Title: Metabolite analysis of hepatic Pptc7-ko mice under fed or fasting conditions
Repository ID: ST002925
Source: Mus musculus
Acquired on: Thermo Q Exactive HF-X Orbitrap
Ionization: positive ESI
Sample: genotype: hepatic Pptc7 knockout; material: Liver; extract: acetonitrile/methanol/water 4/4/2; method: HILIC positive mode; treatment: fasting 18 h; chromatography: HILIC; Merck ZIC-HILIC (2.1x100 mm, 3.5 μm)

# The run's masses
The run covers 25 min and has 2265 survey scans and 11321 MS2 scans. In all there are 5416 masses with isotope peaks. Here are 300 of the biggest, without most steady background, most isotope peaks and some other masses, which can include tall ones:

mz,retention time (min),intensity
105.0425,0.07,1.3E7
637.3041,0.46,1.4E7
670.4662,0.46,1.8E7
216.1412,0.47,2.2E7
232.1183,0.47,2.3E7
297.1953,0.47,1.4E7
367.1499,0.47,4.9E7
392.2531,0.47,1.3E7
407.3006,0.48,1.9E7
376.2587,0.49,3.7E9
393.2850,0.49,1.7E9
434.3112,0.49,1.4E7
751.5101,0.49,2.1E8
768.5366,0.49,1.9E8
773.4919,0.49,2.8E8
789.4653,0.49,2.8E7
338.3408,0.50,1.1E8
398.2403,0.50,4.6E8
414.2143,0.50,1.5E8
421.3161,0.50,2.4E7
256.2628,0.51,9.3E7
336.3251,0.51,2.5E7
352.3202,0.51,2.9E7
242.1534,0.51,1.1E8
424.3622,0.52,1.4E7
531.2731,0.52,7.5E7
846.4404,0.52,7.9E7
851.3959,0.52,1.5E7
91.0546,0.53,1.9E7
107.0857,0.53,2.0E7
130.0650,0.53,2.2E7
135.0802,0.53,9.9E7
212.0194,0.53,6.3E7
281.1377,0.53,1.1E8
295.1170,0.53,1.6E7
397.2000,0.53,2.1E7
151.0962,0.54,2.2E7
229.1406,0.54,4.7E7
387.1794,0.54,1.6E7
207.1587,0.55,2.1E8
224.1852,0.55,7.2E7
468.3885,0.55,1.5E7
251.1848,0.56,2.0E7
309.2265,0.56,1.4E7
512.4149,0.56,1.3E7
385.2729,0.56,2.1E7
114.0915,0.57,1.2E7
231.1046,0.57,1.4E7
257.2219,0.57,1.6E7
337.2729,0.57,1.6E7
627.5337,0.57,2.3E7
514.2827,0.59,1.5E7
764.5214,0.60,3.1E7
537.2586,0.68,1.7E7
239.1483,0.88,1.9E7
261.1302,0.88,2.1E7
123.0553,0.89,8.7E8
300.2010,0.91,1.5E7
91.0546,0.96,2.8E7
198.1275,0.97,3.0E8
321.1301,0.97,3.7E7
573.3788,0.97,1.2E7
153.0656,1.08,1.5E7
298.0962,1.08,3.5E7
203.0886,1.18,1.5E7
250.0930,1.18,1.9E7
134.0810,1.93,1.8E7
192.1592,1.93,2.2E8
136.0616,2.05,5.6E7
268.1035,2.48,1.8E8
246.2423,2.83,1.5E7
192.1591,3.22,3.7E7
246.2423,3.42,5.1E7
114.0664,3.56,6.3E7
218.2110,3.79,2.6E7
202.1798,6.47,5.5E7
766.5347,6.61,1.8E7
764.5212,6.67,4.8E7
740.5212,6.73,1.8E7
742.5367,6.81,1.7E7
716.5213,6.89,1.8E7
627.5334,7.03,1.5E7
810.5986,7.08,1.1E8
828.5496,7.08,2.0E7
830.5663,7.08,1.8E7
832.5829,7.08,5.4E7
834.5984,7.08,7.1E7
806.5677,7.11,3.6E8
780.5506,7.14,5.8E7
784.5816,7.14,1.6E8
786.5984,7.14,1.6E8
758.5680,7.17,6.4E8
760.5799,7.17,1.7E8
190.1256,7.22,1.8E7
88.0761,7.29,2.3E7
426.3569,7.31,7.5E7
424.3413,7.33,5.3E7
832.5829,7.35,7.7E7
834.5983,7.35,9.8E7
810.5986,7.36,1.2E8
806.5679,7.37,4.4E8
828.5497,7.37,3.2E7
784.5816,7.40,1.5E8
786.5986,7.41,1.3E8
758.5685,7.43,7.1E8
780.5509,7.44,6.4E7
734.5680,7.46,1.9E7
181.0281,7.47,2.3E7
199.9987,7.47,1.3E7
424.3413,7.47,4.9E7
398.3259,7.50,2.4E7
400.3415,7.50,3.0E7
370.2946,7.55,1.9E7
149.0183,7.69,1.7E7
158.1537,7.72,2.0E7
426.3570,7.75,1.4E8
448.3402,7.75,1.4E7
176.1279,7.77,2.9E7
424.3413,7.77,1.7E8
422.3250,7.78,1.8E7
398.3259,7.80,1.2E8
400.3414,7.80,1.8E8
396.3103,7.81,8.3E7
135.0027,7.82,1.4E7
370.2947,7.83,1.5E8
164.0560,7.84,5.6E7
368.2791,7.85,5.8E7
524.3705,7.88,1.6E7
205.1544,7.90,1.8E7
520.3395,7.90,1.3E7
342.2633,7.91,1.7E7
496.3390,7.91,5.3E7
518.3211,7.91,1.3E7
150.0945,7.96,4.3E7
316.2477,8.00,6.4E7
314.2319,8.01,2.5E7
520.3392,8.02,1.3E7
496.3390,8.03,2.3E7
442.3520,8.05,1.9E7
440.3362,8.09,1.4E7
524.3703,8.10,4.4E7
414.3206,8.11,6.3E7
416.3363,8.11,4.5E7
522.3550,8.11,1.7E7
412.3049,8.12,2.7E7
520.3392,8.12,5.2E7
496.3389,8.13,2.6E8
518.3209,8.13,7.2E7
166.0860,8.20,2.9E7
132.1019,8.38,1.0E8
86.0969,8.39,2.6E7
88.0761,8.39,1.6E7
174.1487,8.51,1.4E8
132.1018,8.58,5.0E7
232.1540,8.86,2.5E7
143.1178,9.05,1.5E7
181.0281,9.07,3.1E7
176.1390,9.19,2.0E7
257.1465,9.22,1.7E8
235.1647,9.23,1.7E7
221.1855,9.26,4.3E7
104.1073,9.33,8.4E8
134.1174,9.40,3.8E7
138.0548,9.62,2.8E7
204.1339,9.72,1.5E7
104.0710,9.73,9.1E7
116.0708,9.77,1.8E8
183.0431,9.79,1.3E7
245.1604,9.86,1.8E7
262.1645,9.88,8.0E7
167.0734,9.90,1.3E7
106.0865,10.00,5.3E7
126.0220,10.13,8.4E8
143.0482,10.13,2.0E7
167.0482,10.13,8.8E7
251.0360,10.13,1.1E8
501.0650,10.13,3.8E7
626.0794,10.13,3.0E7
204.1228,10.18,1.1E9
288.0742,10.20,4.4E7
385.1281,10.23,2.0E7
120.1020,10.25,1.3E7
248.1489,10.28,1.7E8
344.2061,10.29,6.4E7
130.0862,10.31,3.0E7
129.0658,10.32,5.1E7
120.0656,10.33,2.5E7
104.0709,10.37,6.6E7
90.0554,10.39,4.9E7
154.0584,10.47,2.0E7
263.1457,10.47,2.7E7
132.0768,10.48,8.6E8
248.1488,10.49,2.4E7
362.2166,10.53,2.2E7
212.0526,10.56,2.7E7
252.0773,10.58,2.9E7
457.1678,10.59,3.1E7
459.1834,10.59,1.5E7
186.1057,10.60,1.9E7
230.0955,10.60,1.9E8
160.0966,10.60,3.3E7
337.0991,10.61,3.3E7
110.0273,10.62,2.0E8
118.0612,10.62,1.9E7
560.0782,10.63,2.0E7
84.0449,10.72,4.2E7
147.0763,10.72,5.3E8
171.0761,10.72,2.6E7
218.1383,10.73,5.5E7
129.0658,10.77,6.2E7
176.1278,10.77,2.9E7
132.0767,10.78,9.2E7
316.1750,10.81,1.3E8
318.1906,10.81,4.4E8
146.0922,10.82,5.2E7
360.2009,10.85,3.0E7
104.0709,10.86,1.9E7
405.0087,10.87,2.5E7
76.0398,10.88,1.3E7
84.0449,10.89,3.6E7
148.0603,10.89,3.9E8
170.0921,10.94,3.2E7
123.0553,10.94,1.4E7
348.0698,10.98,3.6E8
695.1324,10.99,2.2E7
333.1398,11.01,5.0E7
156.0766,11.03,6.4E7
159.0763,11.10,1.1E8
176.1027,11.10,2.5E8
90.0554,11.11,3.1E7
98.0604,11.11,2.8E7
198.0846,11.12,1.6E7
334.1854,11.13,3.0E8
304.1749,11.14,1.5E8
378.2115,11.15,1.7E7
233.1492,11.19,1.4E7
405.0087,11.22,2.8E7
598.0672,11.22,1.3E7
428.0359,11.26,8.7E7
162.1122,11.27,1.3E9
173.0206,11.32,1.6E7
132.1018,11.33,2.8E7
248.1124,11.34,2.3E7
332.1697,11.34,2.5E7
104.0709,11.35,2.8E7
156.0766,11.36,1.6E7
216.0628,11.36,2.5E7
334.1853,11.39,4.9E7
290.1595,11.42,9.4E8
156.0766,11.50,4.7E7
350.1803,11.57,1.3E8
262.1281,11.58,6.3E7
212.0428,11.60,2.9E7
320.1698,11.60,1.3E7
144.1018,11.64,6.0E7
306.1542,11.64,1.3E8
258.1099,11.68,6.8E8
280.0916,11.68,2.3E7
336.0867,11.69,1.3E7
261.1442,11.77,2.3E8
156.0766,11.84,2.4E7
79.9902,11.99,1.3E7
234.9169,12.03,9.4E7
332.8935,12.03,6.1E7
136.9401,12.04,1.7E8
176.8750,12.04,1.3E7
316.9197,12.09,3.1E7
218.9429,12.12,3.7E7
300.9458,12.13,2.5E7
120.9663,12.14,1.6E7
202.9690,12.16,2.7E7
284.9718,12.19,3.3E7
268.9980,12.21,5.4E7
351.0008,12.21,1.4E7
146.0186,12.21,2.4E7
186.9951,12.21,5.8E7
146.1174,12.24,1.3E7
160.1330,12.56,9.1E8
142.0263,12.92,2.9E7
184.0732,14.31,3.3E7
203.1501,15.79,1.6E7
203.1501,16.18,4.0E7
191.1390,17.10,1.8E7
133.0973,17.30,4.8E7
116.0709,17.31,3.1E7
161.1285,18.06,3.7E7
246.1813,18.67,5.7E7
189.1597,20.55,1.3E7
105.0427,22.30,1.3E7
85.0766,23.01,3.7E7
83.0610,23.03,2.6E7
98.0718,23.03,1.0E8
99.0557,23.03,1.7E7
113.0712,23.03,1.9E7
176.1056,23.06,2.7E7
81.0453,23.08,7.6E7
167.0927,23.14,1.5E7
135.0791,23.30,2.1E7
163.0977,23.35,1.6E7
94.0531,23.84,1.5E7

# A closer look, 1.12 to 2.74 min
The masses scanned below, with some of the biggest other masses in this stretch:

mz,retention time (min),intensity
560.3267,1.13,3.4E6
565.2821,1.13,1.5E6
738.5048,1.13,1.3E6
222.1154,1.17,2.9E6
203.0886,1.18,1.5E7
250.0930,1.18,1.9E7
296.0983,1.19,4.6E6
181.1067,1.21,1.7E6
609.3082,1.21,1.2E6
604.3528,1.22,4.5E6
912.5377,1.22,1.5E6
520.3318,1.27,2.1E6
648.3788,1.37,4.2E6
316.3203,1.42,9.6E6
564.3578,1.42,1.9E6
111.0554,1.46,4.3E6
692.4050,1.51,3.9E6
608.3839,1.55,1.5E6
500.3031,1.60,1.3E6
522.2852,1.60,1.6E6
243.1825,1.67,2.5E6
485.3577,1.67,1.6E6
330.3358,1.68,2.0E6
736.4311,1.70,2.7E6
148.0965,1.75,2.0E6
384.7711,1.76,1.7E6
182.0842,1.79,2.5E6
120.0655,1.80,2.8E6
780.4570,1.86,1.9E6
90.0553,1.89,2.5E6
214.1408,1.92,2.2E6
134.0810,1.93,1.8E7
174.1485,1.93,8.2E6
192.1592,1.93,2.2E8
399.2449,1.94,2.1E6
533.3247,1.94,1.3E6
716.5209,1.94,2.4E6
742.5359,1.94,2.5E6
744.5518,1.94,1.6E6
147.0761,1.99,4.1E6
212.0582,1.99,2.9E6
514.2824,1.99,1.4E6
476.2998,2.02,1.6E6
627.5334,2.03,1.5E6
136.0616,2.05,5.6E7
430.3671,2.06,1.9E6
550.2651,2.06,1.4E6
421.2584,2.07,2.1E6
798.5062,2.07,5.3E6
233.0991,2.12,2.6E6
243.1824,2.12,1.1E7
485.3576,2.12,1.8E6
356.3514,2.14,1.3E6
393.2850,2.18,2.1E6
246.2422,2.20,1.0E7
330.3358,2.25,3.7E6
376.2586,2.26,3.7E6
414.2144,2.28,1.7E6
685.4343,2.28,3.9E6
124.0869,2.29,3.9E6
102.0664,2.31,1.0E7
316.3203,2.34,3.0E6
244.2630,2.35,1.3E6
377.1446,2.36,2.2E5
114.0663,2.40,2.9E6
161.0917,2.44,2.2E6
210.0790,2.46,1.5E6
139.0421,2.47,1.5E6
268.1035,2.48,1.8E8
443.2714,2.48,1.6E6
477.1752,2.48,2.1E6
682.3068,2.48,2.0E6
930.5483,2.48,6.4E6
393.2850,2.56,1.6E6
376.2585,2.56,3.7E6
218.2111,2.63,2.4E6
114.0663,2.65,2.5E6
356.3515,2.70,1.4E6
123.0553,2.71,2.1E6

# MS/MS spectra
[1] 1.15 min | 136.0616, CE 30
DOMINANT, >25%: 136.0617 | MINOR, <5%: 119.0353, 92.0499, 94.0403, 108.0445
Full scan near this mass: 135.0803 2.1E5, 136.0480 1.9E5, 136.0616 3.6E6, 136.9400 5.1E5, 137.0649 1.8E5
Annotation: The ion is C5H6N5+. Class: Imidazopyrimidines.
Fragment ions:
- 94.0403: C4H4N3+ (loss of CH2N2)
- 119.0353: C5H3N4+ (loss of NH3)
- 136.0617: precursor

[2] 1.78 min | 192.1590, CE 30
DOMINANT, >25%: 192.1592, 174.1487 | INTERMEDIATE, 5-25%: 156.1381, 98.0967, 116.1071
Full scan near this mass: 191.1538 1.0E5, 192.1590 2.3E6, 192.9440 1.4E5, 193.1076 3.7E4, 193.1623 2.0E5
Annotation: Putatively Triisopropanolamine (C9H21NO3, [M+H]+): CC(O)CN(CC(C)O)CC(C)O.
Fragment ions:
- 98.0967: C6H12N+
- 116.1071: C6H14NO+ (loss of C3H8O2)
- 156.1381: C9H18NO+ (loss of 2 H2O)
- 174.1487: C9H20NO2+ (loss of H2O)
- 192.1592: precursor

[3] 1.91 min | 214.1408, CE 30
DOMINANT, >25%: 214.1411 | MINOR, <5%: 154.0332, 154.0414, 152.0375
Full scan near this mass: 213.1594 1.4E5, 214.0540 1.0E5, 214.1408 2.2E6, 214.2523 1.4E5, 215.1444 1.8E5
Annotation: Elutes with scan 2, and together they fit one molecule, C9H21NO3, as [M+H]+ there and [M+Na]+ here. The ion is then C9H21NNaO3+.

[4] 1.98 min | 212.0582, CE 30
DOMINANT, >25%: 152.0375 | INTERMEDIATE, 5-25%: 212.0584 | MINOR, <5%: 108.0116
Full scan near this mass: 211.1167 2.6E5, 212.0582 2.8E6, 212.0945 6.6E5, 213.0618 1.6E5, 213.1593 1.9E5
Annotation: Ion C6H14NO5S+, likely [M+H]+ of C6H13NO5S; structure open.
Fragment ions:
- 108.0116: C2H6NO2S+
- 152.0375: C4H10NO3S+ (loss of C2H4O2)
- 212.0584: precursor
Ranked candidates for C6H13NO5S [M+H]+:
- 3-(2-sulfoethylamino)butanoic acid, CC(CC(=O)O)NCCS(=O)(=O)O 24%
- something else 76%

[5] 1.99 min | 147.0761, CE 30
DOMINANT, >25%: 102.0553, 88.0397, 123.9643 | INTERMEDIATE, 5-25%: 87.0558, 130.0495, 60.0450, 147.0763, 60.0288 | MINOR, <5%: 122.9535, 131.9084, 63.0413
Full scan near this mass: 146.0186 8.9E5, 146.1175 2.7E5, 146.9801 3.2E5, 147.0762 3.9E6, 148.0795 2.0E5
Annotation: [M+H]+, C5H10N2O3, COC(=O)C(N)CC(N)=O, Asparagine methyl ester [level 2]. (Organic acids and derivatives > Carboxylic acids and derivatives).
Fragment ions:
- 60.0450: C2H6NO+ (loss of C3H5NO2)
- 87.0558: C3H7N2O+ (loss of C2H4O2)
- 88.0397: C3H6NO2+ (loss of C2H5NO)
- 102.0553: C4H8NO2+ (loss of CH3NO)
- 130.0495: C5H8NO3+ (loss of NH3)
- 147.0763: precursor

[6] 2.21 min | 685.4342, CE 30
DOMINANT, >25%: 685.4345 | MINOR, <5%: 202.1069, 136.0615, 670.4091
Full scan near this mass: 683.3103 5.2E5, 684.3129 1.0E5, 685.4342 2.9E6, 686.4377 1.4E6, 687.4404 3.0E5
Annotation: The ion is C42H63NaO4P+. This ion alone may not settle the call.

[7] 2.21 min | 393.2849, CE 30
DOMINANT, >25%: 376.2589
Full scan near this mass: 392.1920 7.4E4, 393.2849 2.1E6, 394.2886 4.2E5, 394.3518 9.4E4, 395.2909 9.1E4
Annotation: Best ion formula, uncertain: C21H37N4O3+. A better scan would help confirm this.
Fragment ions:
- 376.2589: C21H34N3O3+ (loss of NH3)
Ranked candidates for C21H33N3O3 [M+NH4]+:
- CC(C)(C)C(=O)Nc1cc(NC(=O)C(C)(C)C)cc(NC(=O)C(C)(C)C)c1 28%
- CC(C)(C)C(=O)Nc1ccc(NC(=O)C(C)(C)C)c(NC(=O)C(C)(C)C)c1 4%
- CC(C)CC(=O)Nc1cc(NC(=O)C(C)(C)C)cc(NC(=O)C(C)(C)C)c1 3%
- something else 65%

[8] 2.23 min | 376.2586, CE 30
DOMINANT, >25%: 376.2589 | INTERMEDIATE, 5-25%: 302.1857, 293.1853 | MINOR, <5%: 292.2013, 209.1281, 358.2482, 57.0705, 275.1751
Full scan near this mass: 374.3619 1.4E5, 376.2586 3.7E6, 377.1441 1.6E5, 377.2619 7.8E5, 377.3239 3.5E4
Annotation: The ion is C21H34N3O3+. Class: Benzene and substituted derivatives.
Fragment ions:
- 57.0705: C4H9+
- 209.1281: C11H17N2O2+
- 275.1751: C16H23N2O2+
- 292.2013: C16H26N3O2+ (loss of C5H8O)
- 293.1853: C16H25N2O3+ (loss of C5H9N)
- 302.1857: C17H24N3O2+ (loss of C4H10O)
- 358.2482: C21H32N3O2+ (loss of H2O)
- 376.2589: precursor

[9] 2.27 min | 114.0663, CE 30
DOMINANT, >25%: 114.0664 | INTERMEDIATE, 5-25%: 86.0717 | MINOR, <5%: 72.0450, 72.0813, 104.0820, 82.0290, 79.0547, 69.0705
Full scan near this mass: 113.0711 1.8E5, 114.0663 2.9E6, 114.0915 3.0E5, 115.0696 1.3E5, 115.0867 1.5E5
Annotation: Tentatively Creatinine, CN1CC(=O)NC1=N or a related isomer (C4H7N3O, [M+H]+). Class: Carboxylic acids and derivatives.
Fragment ions:
- 72.0450: C3H6NO+ (loss of CH2N2)
- 86.0717: C3H8N3+ (loss of CO)
- 114.0664: precursor
Ranked candidates:
- Creatinine, CN1CC(=O)NC1=N as [M+H]+ 27%
- Creatine, CN(CC(=O)O)C(=N)N as [M+H-H2O]+ 7%
- something else 66%

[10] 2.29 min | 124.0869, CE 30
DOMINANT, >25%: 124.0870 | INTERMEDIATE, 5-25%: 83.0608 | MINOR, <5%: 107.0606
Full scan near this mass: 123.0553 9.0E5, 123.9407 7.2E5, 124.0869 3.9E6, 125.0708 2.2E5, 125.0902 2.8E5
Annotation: The ion is C6H10N3+. A better scan would help confirm this.
Fragment ions:
- 83.0608: C4H7N2+ (loss of C2H3N)
- 107.0606: C6H7N2+ (loss of NH3)
- 124.0870: precursor

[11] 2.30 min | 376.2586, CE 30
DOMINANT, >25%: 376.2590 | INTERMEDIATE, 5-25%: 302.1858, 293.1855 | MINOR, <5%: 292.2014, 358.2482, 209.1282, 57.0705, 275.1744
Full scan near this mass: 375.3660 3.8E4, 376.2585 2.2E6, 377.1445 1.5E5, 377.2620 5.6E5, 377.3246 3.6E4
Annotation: [M+H]+ of C21H33N3O3, probably CC(C)(C)C(=O)Nc1cc(NC(=O)C(C)(C)C)cc(NC(=O)C(C)(C)C)c1. Class: Benzene and substituted derivatives.
Fragment ions:
- 57.0705: C4H9+ (*C(C)(C)C)
- 209.1282: C11H17N2O2+
- 292.2014: C16H26N3O2+ (*Nc1cc(NC(=O)C(C)(C)C)cc(NC(=O)C(C)(C)C)c1)
- 293.1855: C16H25N2O3+ (loss of C5H9N)
- 302.1858: C17H24N3O2+ (loss of C4H10O)
- 358.2482: C21H32N3O2+ (loss of H2O)
- 376.2590: precursor
Ranked candidates for C21H33N3O3 [M+H]+:
- CC(C)(C)C(=O)Nc1cc(NC(=O)C(C)(C)C)cc(NC(=O)C(C)(C)C)c1 76%
- something else 24%

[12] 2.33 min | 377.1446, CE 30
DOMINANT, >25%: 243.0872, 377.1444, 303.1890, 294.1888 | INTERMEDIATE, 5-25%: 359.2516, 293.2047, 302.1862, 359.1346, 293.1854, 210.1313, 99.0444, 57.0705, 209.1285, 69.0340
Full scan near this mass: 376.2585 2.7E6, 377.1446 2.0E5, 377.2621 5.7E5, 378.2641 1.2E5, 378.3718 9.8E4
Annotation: Best ion formula, uncertain: C17H21N4O6+. This spectrum alone may not be enough to confirm it. The spectrum may be mixed.

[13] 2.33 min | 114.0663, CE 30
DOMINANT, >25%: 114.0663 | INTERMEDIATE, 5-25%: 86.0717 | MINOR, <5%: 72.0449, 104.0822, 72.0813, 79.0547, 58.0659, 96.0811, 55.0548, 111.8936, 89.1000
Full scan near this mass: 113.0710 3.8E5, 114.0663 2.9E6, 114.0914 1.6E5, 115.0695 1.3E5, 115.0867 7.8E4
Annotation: Tentatively Creatinine, CN1CC(=O)NC1=N or a related isomer (C4H7N3O, [M+H]+). Class: Carboxylic acids and derivatives.
Fragment ions:
- 58.0659: C3H8N+ (loss of CN2O)
- 72.0449: C3H6NO+ (loss of CH2N2)
- 86.0717: C3H8N3+ (loss of CO)
- 114.0663: precursor
Ranked candidates:
- Creatinine, CN1CC(=O)NC1=N as [M+H]+ 26%
- Creatine, CN(CC(=O)O)C(=N)N as [M+H-H2O]+ 7%
- something else 67%

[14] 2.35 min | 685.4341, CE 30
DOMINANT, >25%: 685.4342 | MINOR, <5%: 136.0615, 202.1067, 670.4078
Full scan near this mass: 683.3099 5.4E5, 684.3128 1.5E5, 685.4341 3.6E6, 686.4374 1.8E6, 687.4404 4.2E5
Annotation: The ion is C42H63NaO4P+. This ion alone may not settle the call.

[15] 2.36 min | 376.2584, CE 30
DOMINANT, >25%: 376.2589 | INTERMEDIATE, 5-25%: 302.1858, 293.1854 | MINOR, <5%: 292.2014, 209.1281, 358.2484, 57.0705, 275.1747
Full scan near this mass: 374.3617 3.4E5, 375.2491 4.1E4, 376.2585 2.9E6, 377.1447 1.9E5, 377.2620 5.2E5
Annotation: [M+H]+ of C21H33N3O3, probably CC(C)(C)C(=O)Nc1cc(NC(=O)C(C)(C)C)cc(NC(=O)C(C)(C)C)c1. Class: Benzene and substituted derivatives.
Fragment ions:
- 57.0705: C4H9+ (*C(C)(C)C)
- 209.1281: C11H17N2O2+
- 275.1747: C16H23N2O2+ (*c1cc(NC(=O)C(C)(C)C)cc(NC(=O)C(C)(C)C)c1)
- 292.2014: C16H26N3O2+ (*Nc1cc(NC(=O)C(C)(C)C)cc(NC(=O)C(C)(C)C)c1)
- 293.1854: C16H25N2O3+ (loss of C5H9N)
- 302.1858: C17H24N3O2+ (loss of C4H10O)
- 358.2484: C21H32N3O2+ (loss of H2O)
- 376.2589: precursor
Ranked candidates for C21H33N3O3 [M+H]+:
- CC(C)(C)C(=O)Nc1cc(NC(=O)C(C)(C)C)cc(NC(=O)C(C)(C)C)c1 76%
- something else 24%

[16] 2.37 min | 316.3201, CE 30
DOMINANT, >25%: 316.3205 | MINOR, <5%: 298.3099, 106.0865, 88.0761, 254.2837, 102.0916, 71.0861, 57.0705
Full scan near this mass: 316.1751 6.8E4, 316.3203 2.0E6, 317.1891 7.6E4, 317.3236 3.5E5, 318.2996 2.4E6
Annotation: Tentatively 2-[2-hydroxyethyl(pentadecyl)amino]ethanol, CCCCCCCCCCCCCCCN(CCO)CCO or a related isomer (C19H41NO2, [M+H]+).
Fragment ions:
- 57.0705: C4H9+
- 71.0861: C5H11+
- 88.0761: C4H10NO+
- 102.0916: C5H12NO+
- 106.0865: C4H12NO2+
- 254.2837: C17H36N+ (loss of C2H6O2)
- 298.3099: C19H40NO+ (loss of H2O)
- 316.3205: precursor

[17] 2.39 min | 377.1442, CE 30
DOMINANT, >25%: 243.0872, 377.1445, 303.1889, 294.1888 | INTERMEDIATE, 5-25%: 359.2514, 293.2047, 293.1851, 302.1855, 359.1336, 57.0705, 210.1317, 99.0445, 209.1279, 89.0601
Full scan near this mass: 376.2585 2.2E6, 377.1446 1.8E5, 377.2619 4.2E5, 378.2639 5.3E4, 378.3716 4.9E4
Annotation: Small ions: 99.0445 C5H7O2+, 89.0601 C4H9O2+. The spectrum may be mixed.

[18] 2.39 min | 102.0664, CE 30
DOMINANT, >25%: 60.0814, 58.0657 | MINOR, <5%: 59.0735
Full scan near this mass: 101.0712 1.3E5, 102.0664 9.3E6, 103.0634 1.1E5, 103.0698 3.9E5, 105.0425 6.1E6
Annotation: Small ions: 58.0657 C3H8N+.

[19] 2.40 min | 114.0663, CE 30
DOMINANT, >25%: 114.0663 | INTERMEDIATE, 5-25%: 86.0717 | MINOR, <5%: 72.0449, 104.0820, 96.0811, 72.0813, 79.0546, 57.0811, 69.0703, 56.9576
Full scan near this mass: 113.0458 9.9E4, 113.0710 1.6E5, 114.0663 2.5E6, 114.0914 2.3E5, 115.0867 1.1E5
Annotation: Tentatively Creatinine, CN1CC(=O)NC1=N or a related isomer (C4H7N3O, [M+H]+). Class: Carboxylic acids and derivatives.
Fragment ions:
- 72.0449: C3H6NO+ (loss of CH2N2)
- 86.0717: C3H8N3+ (loss of CO)
- 114.0663: precursor
Ranked candidates:
- Creatinine, CN1CC(=O)NC1=N as [M+H]+ 27%
- Creatine, CN(CC(=O)O)C(=N)N as [M+H-H2O]+ 7%
- something else 66%

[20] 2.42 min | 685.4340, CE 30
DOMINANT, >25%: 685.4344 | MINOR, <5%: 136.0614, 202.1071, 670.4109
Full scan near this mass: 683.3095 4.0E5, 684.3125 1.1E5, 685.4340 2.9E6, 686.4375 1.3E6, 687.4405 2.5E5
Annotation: The ion is C42H63NaO4P+. This ion alone may not settle the call.

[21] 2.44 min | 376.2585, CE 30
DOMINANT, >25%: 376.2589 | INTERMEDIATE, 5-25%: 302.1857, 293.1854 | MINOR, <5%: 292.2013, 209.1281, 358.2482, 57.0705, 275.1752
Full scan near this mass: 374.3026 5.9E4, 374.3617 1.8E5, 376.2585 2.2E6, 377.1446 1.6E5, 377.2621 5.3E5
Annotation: [M+H]+ of C21H33N3O3, probably CC(C)(C)C(=O)Nc1cc(NC(=O)C(C)(C)C)cc(NC(=O)C(C)(C)C)c1. Class: Benzene and substituted derivatives.
Fragment ions:
- 57.0705: C4H9+ (*C(C)(C)C)
- 209.1281: C11H17N2O2+
- 275.1752: C16H23N2O2+ (*c1cc(NC(=O)C(C)(C)C)cc(NC(=O)C(C)(C)C)c1)
- 292.2013: C16H26N3O2+ (*Nc1cc(NC(=O)C(C)(C)C)cc(NC(=O)C(C)(C)C)c1)
- 293.1854: C16H25N2O3+ (loss of C5H9N)
- 302.1857: C17H24N3O2+ (loss of C4H10O)
- 358.2482: C21H32N3O2+ (loss of H2O)
- 376.2589: precursor
Ranked candidates for C21H33N3O3 [M+H]+:
- CC(C)(C)C(=O)Nc1cc(NC(=O)C(C)(C)C)cc(NC(=O)C(C)(C)C)c1 76%
- something else 24%

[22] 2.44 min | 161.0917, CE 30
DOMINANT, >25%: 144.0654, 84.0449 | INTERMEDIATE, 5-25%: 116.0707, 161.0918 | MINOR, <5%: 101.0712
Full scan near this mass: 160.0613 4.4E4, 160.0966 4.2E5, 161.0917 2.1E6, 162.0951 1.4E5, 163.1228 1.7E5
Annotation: The ion is C6H13N2O3+. Class: Carboxylic acids and derivatives.
Fragment ions:
- 84.0449: C4H6NO+ (loss of C2H7NO2)
- 116.0707: C5H10NO2+ (loss of CH3NO)
- 144.0654: C6H10NO3+ (loss of NH3)
- 161.0918: precursor

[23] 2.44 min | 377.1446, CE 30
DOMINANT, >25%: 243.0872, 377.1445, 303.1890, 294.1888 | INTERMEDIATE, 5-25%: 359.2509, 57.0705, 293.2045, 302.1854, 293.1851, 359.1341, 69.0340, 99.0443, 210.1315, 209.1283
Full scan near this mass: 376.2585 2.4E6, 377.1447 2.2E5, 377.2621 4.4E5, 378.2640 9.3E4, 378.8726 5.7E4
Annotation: [M+H]+ of C17H20N4O6, probably Riboflavin, Cc1cc2nc3c(=O)[nH]c(=O)nc-3n(CC(O)C(O)C(O)CO)c2cc1C. The spectrum may be mixed.

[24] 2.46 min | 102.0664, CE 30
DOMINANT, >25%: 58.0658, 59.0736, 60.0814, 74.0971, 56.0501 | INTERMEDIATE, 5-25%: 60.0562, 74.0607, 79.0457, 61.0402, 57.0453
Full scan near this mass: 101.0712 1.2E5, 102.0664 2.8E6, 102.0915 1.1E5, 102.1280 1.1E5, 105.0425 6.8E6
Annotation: Best ion formula, uncertain: C3H8N3O+. This spectrum alone may not be enough to confirm it.

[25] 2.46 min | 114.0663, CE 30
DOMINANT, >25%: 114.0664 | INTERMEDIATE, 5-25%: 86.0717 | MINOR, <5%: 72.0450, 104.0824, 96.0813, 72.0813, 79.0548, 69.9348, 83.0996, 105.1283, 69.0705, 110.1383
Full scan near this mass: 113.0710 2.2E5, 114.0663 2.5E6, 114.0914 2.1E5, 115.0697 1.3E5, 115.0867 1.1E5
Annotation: Tentatively Creatinine, CN1CC(=O)NC1=N or a related isomer (C4H7N3O, [M+H]+). Class: Carboxylic acids and derivatives.
Fragment ions:
- 72.0450: C3H6NO+ (loss of CH2N2)
- 86.0717: C3H8N3+ (loss of CO)
- 114.0664: precursor
Ranked candidates:
- Creatinine, CN1CC(=O)NC1=N as [M+H]+ 27%
- Creatine, CN(CC(=O)O)C(=N)N as [M+H-H2O]+ 7%
- something else 66%

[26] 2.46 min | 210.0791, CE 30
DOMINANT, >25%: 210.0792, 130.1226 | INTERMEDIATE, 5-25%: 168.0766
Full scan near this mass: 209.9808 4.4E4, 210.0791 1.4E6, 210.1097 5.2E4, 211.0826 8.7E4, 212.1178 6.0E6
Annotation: Ion C7H16NO4S+, likely [M+H]+ of C7H15NO4S; structure open.
Fragment ions:
- 130.1226: C7H16NO+ (loss of SO3)
- 210.0792: precursor

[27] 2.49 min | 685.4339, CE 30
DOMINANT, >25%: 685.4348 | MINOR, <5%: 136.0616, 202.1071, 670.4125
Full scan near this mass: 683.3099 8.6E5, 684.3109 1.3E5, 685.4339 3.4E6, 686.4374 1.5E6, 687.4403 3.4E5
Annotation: The ion is C42H63NaO4P+. This ion alone may not settle the call.

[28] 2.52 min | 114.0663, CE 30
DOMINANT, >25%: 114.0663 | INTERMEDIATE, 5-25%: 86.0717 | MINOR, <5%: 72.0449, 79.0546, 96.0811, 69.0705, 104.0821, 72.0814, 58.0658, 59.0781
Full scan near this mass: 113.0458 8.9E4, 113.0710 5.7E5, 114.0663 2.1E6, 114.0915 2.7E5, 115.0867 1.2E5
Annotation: Tentatively Creatinine, CN1CC(=O)NC1=N or a related isomer (C4H7N3O, [M+H]+). Class: Carboxylic acids and derivatives.
Fragment ions:
- 58.0658: C3H8N+ (loss of CN2O)
- 72.0449: C3H6NO+ (loss of CH2N2)
- 86.0717: C3H8N3+ (loss of CO)
- 114.0663: precursor
Ranked candidates:
- Creatinine, CN1CC(=O)NC1=N as [M+H]+ 27%
- Creatine, CN(CC(=O)O)C(=N)N as [M+H-H2O]+ 7%
- something else 66%

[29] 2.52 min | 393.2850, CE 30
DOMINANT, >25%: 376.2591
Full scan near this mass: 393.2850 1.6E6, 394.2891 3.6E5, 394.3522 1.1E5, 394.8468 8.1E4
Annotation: Best ion formula, uncertain: C21H37N4O3+.
Fragment ions:
- 376.2591: C21H34N3O3+ (loss of NH3)
Ranked candidates for C21H33N3O3 [M+NH4]+:
- CC(C)(C)C(=O)Nc1cc(NC(=O)C(C)(C)C)cc(NC(=O)C(C)(C)C)c1 41%
- CC(C)(C)C(=O)Nc1ccc(NC(=O)C(C)(C)C)c(NC(=O)C(C)(C)C)c1 4%
- something else 55%

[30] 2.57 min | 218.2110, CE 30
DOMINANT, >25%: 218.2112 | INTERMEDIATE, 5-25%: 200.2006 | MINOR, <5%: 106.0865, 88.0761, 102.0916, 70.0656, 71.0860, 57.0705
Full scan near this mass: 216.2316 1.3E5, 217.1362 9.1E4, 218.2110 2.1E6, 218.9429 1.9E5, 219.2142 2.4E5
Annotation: [M+H]+ of C12H27NO2; best candidate, uncertain: 2-[2-hydroxyethyl(octyl)amino]ethanol, CCCCCCCCN(CCO)CCO. Class: Organonitrogen compounds.
Fragment ions:
- 57.0705: C4H9+
- 70.0656: C4H8N+
- 71.0860: C5H11+
- 88.0761: C4H10NO+
- 102.0916: C5H12NO+
- 106.0865: C4H12NO2+
- 200.2006: C12H26NO+ (loss of H2O)
- 218.2112: precursor
Ranked candidates:
- 2-[2-hydroxyethyl(octyl)amino]ethanol, CCCCCCCCN(CCO)CCO as [M+H]+ 59%
- Dodecanoic acid, CCCCCCCCCCCC(=O)O as [M+NH4]+ 7%
- something else 34%

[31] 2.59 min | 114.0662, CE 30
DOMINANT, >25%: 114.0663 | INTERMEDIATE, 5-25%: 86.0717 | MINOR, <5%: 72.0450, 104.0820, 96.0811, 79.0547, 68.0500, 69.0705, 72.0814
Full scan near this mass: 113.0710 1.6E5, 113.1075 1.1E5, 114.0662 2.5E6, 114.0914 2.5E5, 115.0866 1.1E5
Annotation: Tentatively Creatinine, CN1CC(=O)NC1=N or a related isomer (C4H7N3O, [M+H]+). Class: Carboxylic acids and derivatives.
Fragment ions:
- 72.0450: C3H6NO+ (loss of CH2N2)
- 86.0717: C3H8N3+ (loss of CO)
- 114.0663: precursor
Ranked candidates:
- Creatinine, CN1CC(=O)NC1=N as [M+H]+ 27%
- Creatine, CN(CC(=O)O)C(=N)N as [M+H-H2O]+ 7%
- something else 66%

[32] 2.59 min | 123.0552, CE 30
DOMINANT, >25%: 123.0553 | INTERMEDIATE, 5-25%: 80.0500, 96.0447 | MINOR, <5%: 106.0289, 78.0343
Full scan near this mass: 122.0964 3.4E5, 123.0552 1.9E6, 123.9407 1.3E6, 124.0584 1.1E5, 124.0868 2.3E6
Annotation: Likely Nicotinamide, NC(=O)c1cccnc1 or a close isomer (C6H6N2O, [M+H]+). Class: Pyridines and derivatives.
Fragment ions:
- 78.0343: C5H4N+ (loss of CH3NO)
- 80.0500: C5H6N+ (loss of HNCO)
- 96.0447: C5H6NO+ (loss of HCN)
- 106.0289: C6H4NO+ (loss of NH3)
- 123.0553: precursor
Ranked candidates for C6H6N2O [M+H]+:
- Nicotinamide, NC(=O)c1cccnc1 45%
- something else 55%

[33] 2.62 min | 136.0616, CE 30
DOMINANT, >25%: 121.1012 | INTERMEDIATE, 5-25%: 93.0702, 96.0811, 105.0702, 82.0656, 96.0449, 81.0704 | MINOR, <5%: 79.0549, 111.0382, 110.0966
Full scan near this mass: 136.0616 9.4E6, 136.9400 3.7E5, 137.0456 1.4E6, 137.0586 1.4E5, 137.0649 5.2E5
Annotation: The ion is C5H6N5+. Possibly formed in the source. Some main peaks are unassigned, so the spectrum may be mixed.

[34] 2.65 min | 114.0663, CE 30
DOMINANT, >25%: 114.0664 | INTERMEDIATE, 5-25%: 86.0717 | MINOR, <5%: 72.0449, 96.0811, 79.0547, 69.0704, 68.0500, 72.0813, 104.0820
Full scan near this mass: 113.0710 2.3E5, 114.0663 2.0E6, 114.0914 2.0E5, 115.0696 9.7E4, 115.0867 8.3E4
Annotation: Tentatively Creatinine, CN1CC(=O)NC1=N or a related isomer (C4H7N3O, [M+H]+). Class: Carboxylic acids and derivatives.
Fragment ions:
- 72.0449: C3H6NO+ (loss of CH2N2)
- 86.0717: C3H8N3+ (loss of CO)
- 114.0664: precursor
Ranked candidates:
- Creatinine, CN1CC(=O)NC1=N as [M+H]+ 27%
- Creatine, CN(CC(=O)O)C(=N)N as [M+H-H2O]+ 7%
- something else 66%

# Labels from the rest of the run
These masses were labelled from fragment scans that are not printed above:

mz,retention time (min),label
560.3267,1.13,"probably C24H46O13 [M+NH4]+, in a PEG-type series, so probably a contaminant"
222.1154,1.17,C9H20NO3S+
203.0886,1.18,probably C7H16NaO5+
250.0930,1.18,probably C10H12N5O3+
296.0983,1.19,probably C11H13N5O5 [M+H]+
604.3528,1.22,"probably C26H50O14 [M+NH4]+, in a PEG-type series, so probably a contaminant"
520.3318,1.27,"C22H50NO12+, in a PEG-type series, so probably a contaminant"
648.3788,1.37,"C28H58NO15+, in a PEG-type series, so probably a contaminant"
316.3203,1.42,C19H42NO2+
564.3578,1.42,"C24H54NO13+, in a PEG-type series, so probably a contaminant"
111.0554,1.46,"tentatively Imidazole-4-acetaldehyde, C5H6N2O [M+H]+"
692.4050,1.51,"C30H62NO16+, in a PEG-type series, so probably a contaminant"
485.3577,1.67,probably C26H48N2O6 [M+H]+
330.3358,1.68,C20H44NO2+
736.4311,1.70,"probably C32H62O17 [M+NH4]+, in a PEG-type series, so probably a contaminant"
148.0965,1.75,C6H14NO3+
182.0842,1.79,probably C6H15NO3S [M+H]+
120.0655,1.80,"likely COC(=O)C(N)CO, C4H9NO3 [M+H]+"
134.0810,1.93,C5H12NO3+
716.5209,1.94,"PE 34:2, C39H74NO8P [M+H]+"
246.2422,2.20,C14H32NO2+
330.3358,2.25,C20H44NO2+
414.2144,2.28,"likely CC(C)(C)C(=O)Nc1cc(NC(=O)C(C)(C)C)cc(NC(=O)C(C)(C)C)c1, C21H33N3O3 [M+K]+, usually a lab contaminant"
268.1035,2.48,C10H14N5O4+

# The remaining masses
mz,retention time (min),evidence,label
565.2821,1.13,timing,"probably [M+Na]+ of the molecule that gives 560.3267 (C24H46O13), in a PEG-type series, so probably a contaminant"
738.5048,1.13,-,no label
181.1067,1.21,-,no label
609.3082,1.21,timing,"probably [M+Na]+ of the molecule that gives 604.3528 (C26H50O14), in a PEG-type series, so probably a contaminant"
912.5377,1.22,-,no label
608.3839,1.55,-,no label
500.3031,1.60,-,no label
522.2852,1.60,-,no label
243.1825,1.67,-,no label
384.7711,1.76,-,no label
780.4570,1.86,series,"probably a PEG-type polymer or detergent, one of a series with steps of C2H4O"
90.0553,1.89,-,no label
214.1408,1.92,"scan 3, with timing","probably [M+Na]+ of the molecule that gives 192.1592 (putatively Triisopropanolamine), usually a lab contaminant"
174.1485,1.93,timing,"probably [M+H-H2O]+ of the molecule that gives 192.1592 (putatively Triisopropanolamine), usually a lab contaminant"
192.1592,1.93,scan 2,"putatively Triisopropanolamine, C9H21NO3 [M+H]+, usually a lab contaminant"
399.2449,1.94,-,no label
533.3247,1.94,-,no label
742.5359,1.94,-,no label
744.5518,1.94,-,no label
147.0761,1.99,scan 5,"putatively Asparagine methyl ester, C5H10N2O3 [M+H]+"
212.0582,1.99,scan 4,probably C6H13NO5S [M+H]+
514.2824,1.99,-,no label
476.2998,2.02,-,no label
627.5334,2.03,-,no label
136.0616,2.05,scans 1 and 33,C5H6N5+
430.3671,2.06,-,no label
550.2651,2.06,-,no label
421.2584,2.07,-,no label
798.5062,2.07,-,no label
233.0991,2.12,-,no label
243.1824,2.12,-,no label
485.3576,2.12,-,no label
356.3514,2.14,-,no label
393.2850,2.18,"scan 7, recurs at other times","tentatively C21H37N4O3+ (perhaps background, or a peak's tail)"
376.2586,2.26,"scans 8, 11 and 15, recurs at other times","likely CC(C)(C)C(=O)Nc1cc(NC(=O)C(C)(C)C)cc(NC(=O)C(C)(C)C)c1, C21H33N3O3 [M+H]+, usually a lab contaminant (perhaps background, or a peak's tail)"
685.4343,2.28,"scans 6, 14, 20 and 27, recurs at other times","probably C42H63NaO4P+ (perhaps background, or a peak's tail)"
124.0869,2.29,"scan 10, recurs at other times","probably C6H10N3+ (perhaps background, or a peak's tail)"
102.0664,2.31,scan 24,tentatively C3H8N3O+
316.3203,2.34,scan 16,"tentatively 2-[2-hydroxyethyl(pentadecyl)amino]ethanol or an isomer, C19H41NO2 [M+H]+, usually a lab contaminant"
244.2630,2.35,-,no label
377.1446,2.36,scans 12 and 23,"likely Riboflavin, C17H20N4O6 [M+H]+ (the spectrum may be mixed)"
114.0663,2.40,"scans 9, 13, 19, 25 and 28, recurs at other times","tentatively Creatinine or an isomer, C4H7N3O [M+H]+ (perhaps background, or a peak's tail)"
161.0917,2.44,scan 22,C6H13N2O3+
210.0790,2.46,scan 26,probably C7H15NO4S [M+H]+
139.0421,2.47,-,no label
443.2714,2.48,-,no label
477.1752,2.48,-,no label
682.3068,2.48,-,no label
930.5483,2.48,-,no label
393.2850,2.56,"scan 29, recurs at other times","tentatively C21H37N4O3+ (perhaps background, or a peak's tail)"
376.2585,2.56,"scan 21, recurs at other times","likely CC(C)(C)C(=O)Nc1cc(NC(=O)C(C)(C)C)cc(NC(=O)C(C)(C)C)c1, C21H33N3O3 [M+H]+, usually a lab contaminant (perhaps background, or a peak's tail)"
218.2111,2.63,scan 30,"tentatively 2-[2-hydroxyethyl(octyl)amino]ethanol, C12H27NO2 [M+H]+, usually a lab contaminant"
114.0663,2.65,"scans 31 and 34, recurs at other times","tentatively Creatinine or an isomer, C4H7N3O [M+H]+ (perhaps background, or a peak's tail)"
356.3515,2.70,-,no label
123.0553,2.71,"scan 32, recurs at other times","likely Nicotinamide or an isomer, C6H6N2O [M+H]+ (perhaps background, or a peak's tail)"

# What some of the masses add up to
- At 1.13 min, 2 masses probably come from one molecule, C24H46O13, in a PEG-type series, so probably a contaminant: 560.3267 [M+NH4]+ and 565.2821 [M+Na]+.
- At 1.22 min, 2 masses probably come from one molecule, C26H50O14, in a PEG-type series, so probably a contaminant: 604.3528 [M+NH4]+ and 609.3082 [M+Na]+.
- At 1.93 min, 3 masses probably come from one molecule, putatively Triisopropanolamine (C9H21NO3), usually a lab contaminant: 192.1592 [M+H]+, 214.1408 [M+Na]+ and 174.1485 [M+H-H2O]+.